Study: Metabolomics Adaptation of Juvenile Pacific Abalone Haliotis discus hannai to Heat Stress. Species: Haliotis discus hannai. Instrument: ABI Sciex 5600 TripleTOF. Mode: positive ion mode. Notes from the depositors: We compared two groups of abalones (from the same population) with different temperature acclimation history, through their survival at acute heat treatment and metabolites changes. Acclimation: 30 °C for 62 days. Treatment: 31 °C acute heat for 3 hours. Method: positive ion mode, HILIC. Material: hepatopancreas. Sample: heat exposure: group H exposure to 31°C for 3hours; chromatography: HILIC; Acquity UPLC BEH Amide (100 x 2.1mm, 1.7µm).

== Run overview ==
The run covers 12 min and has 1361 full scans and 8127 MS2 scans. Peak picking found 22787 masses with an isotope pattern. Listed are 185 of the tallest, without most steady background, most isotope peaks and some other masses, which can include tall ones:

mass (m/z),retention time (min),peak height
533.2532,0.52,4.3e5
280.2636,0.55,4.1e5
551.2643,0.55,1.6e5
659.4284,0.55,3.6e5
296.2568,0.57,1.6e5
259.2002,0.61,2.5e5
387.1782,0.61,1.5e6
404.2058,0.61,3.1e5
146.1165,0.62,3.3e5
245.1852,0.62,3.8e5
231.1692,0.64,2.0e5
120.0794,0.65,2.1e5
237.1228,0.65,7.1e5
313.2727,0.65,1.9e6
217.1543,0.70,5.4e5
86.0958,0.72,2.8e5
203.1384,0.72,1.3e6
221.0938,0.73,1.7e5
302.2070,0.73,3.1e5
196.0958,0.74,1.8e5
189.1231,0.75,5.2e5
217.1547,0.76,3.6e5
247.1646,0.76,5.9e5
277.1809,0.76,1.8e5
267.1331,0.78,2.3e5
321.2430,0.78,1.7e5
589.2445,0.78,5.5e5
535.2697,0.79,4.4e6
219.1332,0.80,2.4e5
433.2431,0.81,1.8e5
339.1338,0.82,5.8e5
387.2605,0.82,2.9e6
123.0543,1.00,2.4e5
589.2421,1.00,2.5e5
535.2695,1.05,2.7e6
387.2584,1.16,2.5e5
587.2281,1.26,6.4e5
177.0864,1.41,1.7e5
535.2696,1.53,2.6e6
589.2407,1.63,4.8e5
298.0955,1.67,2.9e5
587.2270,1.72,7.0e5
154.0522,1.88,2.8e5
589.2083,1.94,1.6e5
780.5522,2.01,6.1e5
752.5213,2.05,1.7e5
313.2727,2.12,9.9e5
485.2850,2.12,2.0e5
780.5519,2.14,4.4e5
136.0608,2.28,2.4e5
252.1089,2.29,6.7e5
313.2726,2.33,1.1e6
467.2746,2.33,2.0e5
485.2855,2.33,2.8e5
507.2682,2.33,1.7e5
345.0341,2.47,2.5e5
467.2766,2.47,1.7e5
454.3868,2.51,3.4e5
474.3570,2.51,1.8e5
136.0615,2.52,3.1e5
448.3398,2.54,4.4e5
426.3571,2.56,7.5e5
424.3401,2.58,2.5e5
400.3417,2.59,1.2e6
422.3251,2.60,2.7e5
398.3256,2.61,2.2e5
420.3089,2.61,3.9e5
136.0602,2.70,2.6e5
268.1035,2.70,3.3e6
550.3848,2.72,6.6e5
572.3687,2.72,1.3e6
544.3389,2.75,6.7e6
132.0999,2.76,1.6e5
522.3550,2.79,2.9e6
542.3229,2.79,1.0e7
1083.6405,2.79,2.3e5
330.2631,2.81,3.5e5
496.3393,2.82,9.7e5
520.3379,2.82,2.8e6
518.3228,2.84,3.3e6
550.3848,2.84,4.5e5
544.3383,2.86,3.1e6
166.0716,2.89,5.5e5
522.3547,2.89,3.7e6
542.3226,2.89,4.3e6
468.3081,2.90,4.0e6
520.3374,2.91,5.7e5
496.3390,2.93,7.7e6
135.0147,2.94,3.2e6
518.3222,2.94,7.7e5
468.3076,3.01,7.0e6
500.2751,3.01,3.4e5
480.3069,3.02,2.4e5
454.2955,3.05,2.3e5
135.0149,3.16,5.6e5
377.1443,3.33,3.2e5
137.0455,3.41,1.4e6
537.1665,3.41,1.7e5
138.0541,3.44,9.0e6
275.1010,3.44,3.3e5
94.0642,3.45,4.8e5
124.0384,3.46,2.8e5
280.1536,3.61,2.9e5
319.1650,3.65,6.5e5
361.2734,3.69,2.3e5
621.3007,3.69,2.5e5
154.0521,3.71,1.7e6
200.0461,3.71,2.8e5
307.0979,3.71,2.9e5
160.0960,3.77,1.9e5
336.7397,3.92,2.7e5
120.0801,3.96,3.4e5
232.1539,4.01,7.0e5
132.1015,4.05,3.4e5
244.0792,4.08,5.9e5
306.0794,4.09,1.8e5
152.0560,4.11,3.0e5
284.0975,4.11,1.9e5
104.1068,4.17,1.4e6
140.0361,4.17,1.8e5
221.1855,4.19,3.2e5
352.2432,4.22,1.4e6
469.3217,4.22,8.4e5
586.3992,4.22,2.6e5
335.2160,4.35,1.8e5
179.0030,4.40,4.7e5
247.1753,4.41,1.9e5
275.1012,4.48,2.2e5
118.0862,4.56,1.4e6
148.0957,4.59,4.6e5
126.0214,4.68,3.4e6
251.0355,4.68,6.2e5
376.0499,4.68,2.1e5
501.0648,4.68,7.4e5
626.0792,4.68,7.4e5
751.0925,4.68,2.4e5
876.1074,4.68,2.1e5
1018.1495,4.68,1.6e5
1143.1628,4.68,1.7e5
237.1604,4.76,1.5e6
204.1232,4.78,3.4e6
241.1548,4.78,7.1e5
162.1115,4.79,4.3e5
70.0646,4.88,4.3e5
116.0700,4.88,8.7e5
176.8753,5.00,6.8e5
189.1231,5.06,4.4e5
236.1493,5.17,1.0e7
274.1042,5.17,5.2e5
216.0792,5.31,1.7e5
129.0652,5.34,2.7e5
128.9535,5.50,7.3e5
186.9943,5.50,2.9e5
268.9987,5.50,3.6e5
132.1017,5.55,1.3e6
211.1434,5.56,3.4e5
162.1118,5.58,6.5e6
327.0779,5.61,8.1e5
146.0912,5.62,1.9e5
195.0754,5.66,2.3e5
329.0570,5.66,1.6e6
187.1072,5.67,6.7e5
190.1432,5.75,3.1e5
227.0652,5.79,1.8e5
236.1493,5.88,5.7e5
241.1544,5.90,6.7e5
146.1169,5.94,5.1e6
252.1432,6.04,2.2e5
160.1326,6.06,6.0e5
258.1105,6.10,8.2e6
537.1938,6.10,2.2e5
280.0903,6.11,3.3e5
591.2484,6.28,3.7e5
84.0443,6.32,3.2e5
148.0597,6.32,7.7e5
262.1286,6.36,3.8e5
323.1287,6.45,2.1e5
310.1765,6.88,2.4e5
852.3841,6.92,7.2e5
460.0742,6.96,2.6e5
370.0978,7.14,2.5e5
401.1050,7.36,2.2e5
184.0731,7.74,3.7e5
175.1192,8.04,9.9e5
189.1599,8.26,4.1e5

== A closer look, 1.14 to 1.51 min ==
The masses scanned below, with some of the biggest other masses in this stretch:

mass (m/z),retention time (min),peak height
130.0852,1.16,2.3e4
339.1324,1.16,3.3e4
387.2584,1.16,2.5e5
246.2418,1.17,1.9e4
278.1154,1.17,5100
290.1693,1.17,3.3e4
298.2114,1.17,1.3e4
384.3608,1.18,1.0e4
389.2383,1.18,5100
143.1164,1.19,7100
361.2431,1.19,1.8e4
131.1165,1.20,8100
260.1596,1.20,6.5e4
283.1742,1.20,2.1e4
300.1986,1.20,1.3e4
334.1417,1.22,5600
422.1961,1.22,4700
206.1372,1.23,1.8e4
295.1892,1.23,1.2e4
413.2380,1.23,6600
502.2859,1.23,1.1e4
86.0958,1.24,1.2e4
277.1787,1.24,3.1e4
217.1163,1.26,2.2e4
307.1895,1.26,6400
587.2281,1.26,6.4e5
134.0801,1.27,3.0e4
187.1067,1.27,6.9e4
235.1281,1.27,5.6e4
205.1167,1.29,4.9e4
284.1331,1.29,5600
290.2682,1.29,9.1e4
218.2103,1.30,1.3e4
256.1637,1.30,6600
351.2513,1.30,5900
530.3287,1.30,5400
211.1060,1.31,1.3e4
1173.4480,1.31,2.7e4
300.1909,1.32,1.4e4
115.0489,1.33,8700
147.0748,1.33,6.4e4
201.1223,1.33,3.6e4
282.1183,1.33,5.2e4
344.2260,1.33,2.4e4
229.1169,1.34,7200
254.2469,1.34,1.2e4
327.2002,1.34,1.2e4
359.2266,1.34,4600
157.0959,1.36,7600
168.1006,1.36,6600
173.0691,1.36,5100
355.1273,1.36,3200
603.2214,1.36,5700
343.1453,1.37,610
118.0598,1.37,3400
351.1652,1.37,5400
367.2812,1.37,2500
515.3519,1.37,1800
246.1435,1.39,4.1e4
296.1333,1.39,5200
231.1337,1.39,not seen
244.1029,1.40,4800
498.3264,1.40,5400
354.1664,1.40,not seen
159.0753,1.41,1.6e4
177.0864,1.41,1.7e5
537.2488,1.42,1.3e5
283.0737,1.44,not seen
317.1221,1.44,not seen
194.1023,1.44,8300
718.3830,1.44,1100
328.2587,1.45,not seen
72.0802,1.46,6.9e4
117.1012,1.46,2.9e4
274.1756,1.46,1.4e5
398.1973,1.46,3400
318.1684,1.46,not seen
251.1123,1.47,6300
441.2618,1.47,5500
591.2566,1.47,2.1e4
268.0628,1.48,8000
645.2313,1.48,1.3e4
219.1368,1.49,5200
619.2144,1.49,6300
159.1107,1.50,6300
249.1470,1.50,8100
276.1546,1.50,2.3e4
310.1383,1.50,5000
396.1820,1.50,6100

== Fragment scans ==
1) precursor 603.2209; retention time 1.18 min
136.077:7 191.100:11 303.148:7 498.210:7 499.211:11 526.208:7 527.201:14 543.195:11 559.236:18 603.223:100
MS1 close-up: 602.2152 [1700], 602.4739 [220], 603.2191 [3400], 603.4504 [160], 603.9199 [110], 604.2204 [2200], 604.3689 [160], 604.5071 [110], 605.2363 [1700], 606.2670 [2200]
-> Precursor loses CO2 to 559.236.

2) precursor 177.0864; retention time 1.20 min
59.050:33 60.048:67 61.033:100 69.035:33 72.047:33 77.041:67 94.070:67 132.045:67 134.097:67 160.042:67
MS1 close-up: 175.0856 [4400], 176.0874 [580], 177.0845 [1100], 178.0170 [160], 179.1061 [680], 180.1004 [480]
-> Best ion formula, uncertain: C6H13N2O4+. The call may need more than this one scan. Some main peaks are unassigned, so the spectrum may be mixed.

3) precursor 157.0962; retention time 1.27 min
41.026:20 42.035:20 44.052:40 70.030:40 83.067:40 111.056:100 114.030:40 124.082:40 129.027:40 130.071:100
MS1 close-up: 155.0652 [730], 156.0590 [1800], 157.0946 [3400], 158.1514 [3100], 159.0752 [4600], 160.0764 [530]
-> The ion is C7H13N2O2+. This ion alone may not settle the call. Some main peaks are unassigned, so the spectrum may be mixed.

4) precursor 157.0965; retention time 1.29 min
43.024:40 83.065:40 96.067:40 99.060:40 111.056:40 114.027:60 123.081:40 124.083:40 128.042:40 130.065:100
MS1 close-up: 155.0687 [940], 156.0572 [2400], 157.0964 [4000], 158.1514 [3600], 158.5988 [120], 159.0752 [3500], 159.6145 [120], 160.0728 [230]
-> The ion is C7H13N2O2+. This ion alone may not settle the call. Some main peaks are unassigned, so the spectrum may be mixed.

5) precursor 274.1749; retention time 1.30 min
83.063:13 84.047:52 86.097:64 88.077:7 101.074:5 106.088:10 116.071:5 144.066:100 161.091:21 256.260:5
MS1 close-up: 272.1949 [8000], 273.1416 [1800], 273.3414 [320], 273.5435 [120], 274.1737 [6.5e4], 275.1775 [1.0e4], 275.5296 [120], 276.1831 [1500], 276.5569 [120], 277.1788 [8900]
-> Likely formula C12H23N3O4 ([M+H]+, ion C12H24N3O4+). (p = 0.96).
Peak formulas, by exact mass:
  86.097 C5H12N+
  88.077 C4H10NO+
  106.088 C4H12NO2+
  116.071 C5H10NO2+
  144.066 C6H10NO3+
Structure candidates for C12H23N3O4 [M+H]+, most likely first:
  COC(=O)C(CCC(N)=O)NC(=O)C(N)CC(C)C (in silico) (0.13)
  CCC(C)C(N)C(=O)NC(CCC(N)=O)C(=O)OC (in silico) (0.05)
  something else (0.82)

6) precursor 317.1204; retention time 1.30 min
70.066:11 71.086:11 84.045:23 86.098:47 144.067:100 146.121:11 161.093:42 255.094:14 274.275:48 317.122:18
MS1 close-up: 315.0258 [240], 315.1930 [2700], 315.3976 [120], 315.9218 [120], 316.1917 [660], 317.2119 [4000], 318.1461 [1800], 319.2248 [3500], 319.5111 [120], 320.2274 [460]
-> Fragments with one fitting formula: 161.093 C6H13N2O3+, 86.098 C5H12N+, 84.045 C4H6NO+, 71.086 C5H11+, 70.066 C4H8N+.

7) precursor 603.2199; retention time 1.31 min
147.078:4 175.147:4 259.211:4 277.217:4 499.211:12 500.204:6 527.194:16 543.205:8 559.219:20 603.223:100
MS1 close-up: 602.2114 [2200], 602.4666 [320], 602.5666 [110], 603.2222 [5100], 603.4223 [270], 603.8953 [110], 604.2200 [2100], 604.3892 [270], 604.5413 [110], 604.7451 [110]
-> Precursor loses C2H4O2 to 543.205.

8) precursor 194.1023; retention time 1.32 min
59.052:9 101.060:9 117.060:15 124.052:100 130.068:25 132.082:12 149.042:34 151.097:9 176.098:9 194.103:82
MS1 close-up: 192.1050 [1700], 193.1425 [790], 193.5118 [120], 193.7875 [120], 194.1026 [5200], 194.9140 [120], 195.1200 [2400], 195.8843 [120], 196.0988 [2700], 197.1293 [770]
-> Fragments with one fitting formula: 132.082 C9H10N+.

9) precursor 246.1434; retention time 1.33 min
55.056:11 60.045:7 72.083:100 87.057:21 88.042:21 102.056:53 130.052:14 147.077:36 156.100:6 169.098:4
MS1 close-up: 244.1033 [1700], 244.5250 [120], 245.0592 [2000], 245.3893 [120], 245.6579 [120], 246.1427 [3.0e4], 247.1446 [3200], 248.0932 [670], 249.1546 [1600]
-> Likely formula C10H19N3O4 ([M+H]+, ion C10H20N3O4+). (p = 0.98). Likely class: Carboxylic acids and derivatives.
Peak formulas, by exact mass:
  55.056 C4H7+
  60.045 C2H6NO+
  72.083 C4H10N+
  87.057 C3H7N2O+
  102.056 C4H8NO2+
  130.052 C5H8NO3+
  147.077 C5H11N2O3+ (loss of C5H9NO)
  169.098 C8H13N2O2+ (loss of C2H7NO2)
Structure candidates for C10H19N3O4 [M+H]+, most likely first:
  H-Val-Gln-OH, CC(C)C(N)C(=O)NC(CCC(N)=O)C(=O)O (0.10)
  COC(=O)C(CC(N)=O)NC(=O)C(N)C(C)C (in silico) (0.03)
  something else (0.87)

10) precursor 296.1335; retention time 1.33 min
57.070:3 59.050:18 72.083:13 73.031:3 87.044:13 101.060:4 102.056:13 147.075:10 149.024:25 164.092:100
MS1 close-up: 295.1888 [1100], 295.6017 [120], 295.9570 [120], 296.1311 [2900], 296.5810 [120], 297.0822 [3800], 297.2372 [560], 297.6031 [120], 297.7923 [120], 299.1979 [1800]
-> [M+H]+ of C12H17N5O4; probably n6-ethyladenosine, CCNc1ncnc2c1ncn2C1OC(CO)C(O)C1O or a near isomer. (p = 0.81).
Peak formulas, by exact mass:
  59.050 C3H7O+
  72.083 C4H10N+
  87.044 C4H7O2+
  101.060 C5H9O2+
  102.056 C4H8NO2+
  149.024 C8H5O3+
  164.092 C6H14NO4+

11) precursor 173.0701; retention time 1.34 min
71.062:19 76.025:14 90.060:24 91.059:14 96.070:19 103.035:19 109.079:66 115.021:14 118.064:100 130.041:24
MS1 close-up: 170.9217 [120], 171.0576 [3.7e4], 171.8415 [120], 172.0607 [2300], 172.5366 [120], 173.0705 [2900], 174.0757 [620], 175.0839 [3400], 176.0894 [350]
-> Best ion formula, uncertain: C10H9N2O+. The call may need more than this one scan. Some main peaks are unassigned, so the spectrum may be mixed.

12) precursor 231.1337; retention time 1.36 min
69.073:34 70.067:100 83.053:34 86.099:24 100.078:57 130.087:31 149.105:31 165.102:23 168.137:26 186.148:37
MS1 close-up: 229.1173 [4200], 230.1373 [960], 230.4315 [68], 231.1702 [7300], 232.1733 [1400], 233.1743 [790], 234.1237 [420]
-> Best ion formula, uncertain: C10H19N2O4+. (p = 0.51).
Peak formulas, by exact mass:
  70.067 C4H8N+
  86.099 C5H12N+
  130.087 C6H12NO2+

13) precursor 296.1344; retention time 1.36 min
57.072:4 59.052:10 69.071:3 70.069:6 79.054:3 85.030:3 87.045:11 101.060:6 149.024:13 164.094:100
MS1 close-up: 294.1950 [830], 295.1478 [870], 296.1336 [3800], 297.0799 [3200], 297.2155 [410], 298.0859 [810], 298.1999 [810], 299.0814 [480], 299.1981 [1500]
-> Likely formula C12H17N5O4 ([M+H]+, ion C12H18N5O4+). (p = 1.00).
Peak formulas, by exact mass:
  87.045 C4H7O2+
  101.060 C5H9O2+
  149.024 C8H5O3+
  164.094 C7H10N5+

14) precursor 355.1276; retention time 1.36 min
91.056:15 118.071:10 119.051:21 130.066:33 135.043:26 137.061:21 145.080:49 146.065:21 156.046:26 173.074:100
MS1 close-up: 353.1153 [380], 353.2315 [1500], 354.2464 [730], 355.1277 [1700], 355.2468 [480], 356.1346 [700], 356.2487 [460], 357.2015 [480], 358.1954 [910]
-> Fragments with one fitting formula: 130.066 C9H8N+.

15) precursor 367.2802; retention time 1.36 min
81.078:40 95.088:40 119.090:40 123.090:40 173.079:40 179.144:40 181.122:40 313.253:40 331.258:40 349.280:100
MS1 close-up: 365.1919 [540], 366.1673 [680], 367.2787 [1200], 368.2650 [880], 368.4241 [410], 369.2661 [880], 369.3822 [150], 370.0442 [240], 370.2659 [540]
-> Precursor loses 3 H2O to 313.253.

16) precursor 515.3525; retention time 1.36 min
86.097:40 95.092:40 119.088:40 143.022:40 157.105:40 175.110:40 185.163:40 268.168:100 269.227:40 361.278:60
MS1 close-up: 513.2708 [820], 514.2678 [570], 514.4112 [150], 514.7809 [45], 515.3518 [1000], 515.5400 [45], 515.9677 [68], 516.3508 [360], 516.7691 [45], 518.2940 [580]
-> Fragments with one fitting formula: 86.097 C5H12N+.

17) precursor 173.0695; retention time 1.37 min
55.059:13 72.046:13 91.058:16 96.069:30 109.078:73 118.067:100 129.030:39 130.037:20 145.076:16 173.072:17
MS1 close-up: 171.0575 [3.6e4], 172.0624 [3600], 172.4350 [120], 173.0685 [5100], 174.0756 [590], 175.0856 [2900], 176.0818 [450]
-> Precursor loses CO to 145.076. Fragments with one fitting formula: 109.078 C6H9N2+, 72.046 C3H6NO+.

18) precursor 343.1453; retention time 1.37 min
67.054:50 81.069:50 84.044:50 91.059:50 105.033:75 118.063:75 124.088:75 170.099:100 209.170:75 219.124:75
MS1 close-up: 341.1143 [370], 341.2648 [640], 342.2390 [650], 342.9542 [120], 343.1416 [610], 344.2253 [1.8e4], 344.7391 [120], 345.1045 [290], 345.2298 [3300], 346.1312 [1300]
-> Unassigned.

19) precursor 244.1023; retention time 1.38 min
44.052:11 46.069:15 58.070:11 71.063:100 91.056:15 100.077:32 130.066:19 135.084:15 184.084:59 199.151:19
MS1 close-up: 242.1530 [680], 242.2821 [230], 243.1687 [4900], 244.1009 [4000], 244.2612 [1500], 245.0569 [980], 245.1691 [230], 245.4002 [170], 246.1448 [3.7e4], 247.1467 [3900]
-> Precursor loses C2H4O2 to 184.084.

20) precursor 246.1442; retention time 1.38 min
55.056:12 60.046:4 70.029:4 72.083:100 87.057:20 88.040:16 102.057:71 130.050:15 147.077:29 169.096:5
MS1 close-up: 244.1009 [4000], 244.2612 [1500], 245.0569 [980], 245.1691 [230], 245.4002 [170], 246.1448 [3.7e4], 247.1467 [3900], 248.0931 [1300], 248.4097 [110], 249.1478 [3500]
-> Likely formula C10H19N3O4 ([M+H]+, ion C10H20N3O4+). (p = 0.98).
Peak formulas, by exact mass:
  55.056 C4H7+
  60.046 C2H6NO+
  70.029 C3H4NO+
  72.083 C4H10N+
  87.057 C3H7N2O+
  88.040 C3H6NO2+
  102.057 C4H8NO2+
  130.050 C5H8NO3+
  147.077 C5H11N2O3+ (loss of C5H9NO)
Structure candidates for C10H19N3O4 [M+H]+, most likely first:
  H-Val-Gln-OH, CC(C)C(N)C(=O)NC(CCC(N)=O)C(=O)O (0.10)
  COC(=O)C(CC(N)=O)NC(=O)C(N)C(C)C (in silico) (0.03)
  something else (0.87)

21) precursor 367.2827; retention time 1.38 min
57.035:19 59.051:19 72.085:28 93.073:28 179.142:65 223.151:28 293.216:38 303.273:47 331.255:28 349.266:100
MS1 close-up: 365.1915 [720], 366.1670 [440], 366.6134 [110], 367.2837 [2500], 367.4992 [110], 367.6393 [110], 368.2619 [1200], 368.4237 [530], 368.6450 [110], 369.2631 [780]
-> Precursor loses CH2O2 + H2O to 303.273. Fragments with one fitting formula: 59.051 C3H7O+, 57.035 C3H5O+.

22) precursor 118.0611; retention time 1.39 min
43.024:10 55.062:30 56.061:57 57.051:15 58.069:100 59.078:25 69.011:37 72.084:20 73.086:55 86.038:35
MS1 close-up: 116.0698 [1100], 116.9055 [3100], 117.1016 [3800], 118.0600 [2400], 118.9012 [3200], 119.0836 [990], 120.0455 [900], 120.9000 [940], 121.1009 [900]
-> Best ion formula, uncertain: C3H8N3O2+. The call may need more than this one scan. Some main peaks are unassigned, so the spectrum may be mixed.

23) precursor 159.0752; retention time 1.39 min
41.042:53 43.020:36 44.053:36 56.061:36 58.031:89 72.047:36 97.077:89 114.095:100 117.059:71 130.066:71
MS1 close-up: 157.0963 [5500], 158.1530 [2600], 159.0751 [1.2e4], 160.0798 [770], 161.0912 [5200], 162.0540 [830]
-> Best ion formula, uncertain: C6H11N2O3+. A better scan would help confirm this. Some main peaks are unassigned, so the spectrum may be mixed.

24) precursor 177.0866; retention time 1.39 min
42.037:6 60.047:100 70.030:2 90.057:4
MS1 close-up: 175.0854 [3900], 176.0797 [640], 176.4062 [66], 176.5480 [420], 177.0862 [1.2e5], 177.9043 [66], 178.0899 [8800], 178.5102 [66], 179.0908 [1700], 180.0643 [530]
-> Best ion formula, uncertain: C6H13N2O4+. This ion alone may not settle the call. Some main peaks are unassigned, so the spectrum may be mixed.

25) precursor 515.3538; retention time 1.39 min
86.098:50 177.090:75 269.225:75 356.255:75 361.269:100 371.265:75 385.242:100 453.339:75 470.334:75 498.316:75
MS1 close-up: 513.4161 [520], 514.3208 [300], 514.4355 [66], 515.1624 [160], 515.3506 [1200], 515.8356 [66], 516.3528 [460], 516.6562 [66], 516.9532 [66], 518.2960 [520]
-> Fragments with one fitting formula: 86.098 C5H12N+.

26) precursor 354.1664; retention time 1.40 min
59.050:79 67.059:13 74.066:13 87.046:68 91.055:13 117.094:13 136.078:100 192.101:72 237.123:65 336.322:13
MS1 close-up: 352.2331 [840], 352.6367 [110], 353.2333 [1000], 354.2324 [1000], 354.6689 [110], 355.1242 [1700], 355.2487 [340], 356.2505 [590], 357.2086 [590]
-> Fragments with one fitting formula: 87.046 C4H7O2+, 59.050 C3H7O+. Formula candidates: C14H29NO7P+, score 0.30.

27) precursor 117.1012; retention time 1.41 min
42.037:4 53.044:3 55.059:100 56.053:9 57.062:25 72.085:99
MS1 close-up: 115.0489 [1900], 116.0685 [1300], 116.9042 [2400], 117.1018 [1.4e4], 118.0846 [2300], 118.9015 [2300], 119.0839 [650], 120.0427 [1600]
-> The ion is C5H13N2O+. Some main peaks are unassigned, so the spectrum may be mixed.

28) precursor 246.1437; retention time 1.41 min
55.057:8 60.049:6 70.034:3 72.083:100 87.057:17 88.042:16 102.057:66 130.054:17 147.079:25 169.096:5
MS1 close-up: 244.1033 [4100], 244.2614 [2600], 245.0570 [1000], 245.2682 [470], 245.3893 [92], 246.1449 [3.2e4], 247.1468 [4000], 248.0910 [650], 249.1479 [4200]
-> Likely formula C10H19N3O4 ([M+H]+, ion C10H20N3O4+). (p = 0.98).
Peak formulas, by exact mass:
  72.083 C4H10N+
  87.057 C3H7N2O+
  102.057 C4H8NO2+
  147.079 C5H11N2O3+ (loss of C5H9NO)
Structure candidates for C10H19N3O4 [M+H]+, most likely first:
  H-Val-Gln-OH, CC(C)C(N)C(=O)NC(CCC(N)=O)C(=O)O (0.10)
  COC(=O)C(CC(N)=O)NC(=O)C(N)C(C)C (in silico) (0.03)
  something else (0.87)

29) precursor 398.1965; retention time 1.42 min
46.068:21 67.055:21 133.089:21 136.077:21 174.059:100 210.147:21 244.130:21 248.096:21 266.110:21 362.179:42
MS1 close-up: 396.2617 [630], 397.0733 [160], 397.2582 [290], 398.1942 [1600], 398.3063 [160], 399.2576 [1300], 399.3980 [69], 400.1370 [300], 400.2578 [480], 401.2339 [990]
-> Precursor loses 2 H2O to 362.179. Fragments with one fitting formula: 67.055 C5H7+. Formula candidates: C20H32NO5S+, score 0.18.

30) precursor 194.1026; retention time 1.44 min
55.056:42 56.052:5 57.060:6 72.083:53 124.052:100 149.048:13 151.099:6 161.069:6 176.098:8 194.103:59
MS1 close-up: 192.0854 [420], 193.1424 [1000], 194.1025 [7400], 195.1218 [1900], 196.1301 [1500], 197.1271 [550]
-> Fragments with one fitting formula: 72.083 C4H10N+, 55.056 C4H7+. Formula candidates: C7H16NO5+, score 0.16.

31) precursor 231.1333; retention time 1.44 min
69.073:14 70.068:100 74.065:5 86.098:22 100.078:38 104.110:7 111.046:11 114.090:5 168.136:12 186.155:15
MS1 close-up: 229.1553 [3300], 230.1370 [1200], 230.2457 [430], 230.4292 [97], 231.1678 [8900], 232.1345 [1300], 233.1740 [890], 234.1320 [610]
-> Likely formula C10H18N2O4 ([M+H]+, ion C10H19N2O4+). Some main peaks are unassigned, so the spectrum may be mixed.

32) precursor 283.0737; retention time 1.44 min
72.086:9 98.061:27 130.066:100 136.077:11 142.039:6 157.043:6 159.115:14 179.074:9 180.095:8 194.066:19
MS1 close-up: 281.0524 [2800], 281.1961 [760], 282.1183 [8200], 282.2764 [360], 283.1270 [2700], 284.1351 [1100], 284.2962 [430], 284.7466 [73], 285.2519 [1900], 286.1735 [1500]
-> Fragments with one fitting formula: 130.066 C9H8N+. Formula candidates: C12H15N2O4S+, score 0.42.

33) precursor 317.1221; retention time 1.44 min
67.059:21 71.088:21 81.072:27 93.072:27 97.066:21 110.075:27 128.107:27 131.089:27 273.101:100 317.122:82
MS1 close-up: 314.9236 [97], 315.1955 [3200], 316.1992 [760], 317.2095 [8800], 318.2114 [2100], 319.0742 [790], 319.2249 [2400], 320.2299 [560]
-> Fragments with one fitting formula: 93.072 C7H9+, 81.072 C6H9+, 71.088 C5H11+. Formula candidates: C15H17N4O4+, score 0.17.

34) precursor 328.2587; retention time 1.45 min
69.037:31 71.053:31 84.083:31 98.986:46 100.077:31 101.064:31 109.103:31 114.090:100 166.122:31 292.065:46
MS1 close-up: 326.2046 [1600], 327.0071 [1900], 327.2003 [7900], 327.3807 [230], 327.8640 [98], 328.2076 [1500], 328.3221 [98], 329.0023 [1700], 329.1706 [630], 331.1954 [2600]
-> Fragments with one fitting formula: 109.103 C8H13+, 84.083 C5H10N+.

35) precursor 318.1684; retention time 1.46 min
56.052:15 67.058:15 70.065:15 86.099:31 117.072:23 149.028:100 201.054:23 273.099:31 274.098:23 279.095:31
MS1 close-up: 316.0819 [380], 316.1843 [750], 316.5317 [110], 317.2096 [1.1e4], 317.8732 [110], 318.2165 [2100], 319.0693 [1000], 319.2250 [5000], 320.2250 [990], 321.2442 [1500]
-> Best ion formula, uncertain: C18H24NO4+.

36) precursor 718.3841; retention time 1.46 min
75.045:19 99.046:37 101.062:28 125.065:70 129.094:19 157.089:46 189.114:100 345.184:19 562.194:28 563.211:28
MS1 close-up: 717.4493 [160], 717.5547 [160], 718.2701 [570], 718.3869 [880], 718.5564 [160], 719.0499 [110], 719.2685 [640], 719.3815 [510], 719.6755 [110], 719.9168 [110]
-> Fragments with one fitting formula: 101.062 C5H9O2+, 99.046 C5H7O2+, 75.045 C3H7O2+.

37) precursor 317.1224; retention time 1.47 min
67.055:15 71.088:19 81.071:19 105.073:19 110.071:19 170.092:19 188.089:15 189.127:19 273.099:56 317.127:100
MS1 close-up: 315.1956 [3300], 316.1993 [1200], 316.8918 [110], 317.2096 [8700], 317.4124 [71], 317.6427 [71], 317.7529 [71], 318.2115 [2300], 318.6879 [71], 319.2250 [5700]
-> Fragments with one fitting formula: 81.071 C6H9+, 71.088 C5H11+, 67.055 C5H7+.

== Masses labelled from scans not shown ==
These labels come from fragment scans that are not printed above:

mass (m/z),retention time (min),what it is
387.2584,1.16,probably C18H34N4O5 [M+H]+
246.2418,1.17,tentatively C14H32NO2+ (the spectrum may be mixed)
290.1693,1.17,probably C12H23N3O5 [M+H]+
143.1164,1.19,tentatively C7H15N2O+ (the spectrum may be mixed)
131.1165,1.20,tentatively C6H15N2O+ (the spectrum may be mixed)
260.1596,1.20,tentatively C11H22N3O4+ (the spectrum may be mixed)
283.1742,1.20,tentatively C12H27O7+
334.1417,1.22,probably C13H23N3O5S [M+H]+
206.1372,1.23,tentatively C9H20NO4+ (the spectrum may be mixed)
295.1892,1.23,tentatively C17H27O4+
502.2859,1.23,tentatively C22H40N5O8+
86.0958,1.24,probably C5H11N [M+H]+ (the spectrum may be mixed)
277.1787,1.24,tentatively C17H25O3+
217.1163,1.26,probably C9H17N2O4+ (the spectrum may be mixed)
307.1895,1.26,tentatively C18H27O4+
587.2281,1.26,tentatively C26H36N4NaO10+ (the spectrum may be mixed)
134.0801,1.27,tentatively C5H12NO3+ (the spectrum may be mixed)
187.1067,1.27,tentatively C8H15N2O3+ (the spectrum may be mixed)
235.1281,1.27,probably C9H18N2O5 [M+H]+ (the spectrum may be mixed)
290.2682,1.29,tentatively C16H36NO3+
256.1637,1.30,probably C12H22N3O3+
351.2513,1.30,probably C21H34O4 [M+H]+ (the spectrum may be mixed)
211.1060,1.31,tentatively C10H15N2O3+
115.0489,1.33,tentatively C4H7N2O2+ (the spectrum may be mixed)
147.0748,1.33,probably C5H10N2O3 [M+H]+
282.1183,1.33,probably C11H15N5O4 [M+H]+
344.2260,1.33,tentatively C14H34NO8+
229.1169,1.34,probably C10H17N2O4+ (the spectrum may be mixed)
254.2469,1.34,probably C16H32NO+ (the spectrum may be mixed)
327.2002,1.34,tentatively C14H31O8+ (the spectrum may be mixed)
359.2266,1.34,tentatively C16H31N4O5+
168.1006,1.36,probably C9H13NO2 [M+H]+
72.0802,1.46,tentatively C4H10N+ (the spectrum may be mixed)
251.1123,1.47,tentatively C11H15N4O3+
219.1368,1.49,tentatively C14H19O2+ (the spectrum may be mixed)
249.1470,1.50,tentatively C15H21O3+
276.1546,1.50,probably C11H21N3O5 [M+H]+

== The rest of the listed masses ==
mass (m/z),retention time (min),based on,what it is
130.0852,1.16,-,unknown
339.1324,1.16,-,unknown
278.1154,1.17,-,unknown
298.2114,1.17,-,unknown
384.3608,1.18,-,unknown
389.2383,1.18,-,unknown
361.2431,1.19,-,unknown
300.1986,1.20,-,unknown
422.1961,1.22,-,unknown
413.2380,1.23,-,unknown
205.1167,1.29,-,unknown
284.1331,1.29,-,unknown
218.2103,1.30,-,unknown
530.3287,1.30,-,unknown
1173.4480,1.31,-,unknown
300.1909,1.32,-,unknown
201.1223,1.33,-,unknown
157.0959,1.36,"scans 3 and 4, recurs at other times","probably C7H13N2O2+ (the spectrum may be mixed) (perhaps background, or a peak's tail)"
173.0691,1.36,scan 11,tentatively C10H9N2O+ (the spectrum may be mixed)
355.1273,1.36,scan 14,unknown
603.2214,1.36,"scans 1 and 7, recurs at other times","unknown (perhaps background, or a peak's tail)"
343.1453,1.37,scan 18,unknown
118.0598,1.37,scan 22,tentatively C3H8N3O2+ (the spectrum may be mixed)
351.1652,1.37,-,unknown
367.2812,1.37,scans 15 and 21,unknown
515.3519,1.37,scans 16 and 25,unknown
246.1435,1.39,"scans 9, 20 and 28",probably C10H19N3O4 [M+H]+
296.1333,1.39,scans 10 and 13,"likely n6-ethyladenosine or an isomer, C12H17N5O4 [M+H]+"
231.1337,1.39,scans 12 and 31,"probably C10H18N2O4 [M+H]+ (the spectrum may be mixed) (not in the survey scan, so doubtful)"
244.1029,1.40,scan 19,unknown
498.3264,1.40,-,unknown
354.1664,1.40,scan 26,unknown
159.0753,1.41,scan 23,tentatively C6H11N2O3+ (the spectrum may be mixed)
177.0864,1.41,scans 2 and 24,tentatively C6H13N2O4+ (the spectrum may be mixed)
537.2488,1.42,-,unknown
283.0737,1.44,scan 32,unknown
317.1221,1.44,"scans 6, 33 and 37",unknown
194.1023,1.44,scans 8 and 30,unknown
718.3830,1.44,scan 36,unknown
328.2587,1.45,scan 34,unknown
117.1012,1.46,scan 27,probably C5H13N2O+ (the spectrum may be mixed)
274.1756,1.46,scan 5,probably C12H23N3O4 [M+H]+
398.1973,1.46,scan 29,unknown
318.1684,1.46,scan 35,"tentatively C18H24NO4+ (not in the survey scan, so doubtful)"
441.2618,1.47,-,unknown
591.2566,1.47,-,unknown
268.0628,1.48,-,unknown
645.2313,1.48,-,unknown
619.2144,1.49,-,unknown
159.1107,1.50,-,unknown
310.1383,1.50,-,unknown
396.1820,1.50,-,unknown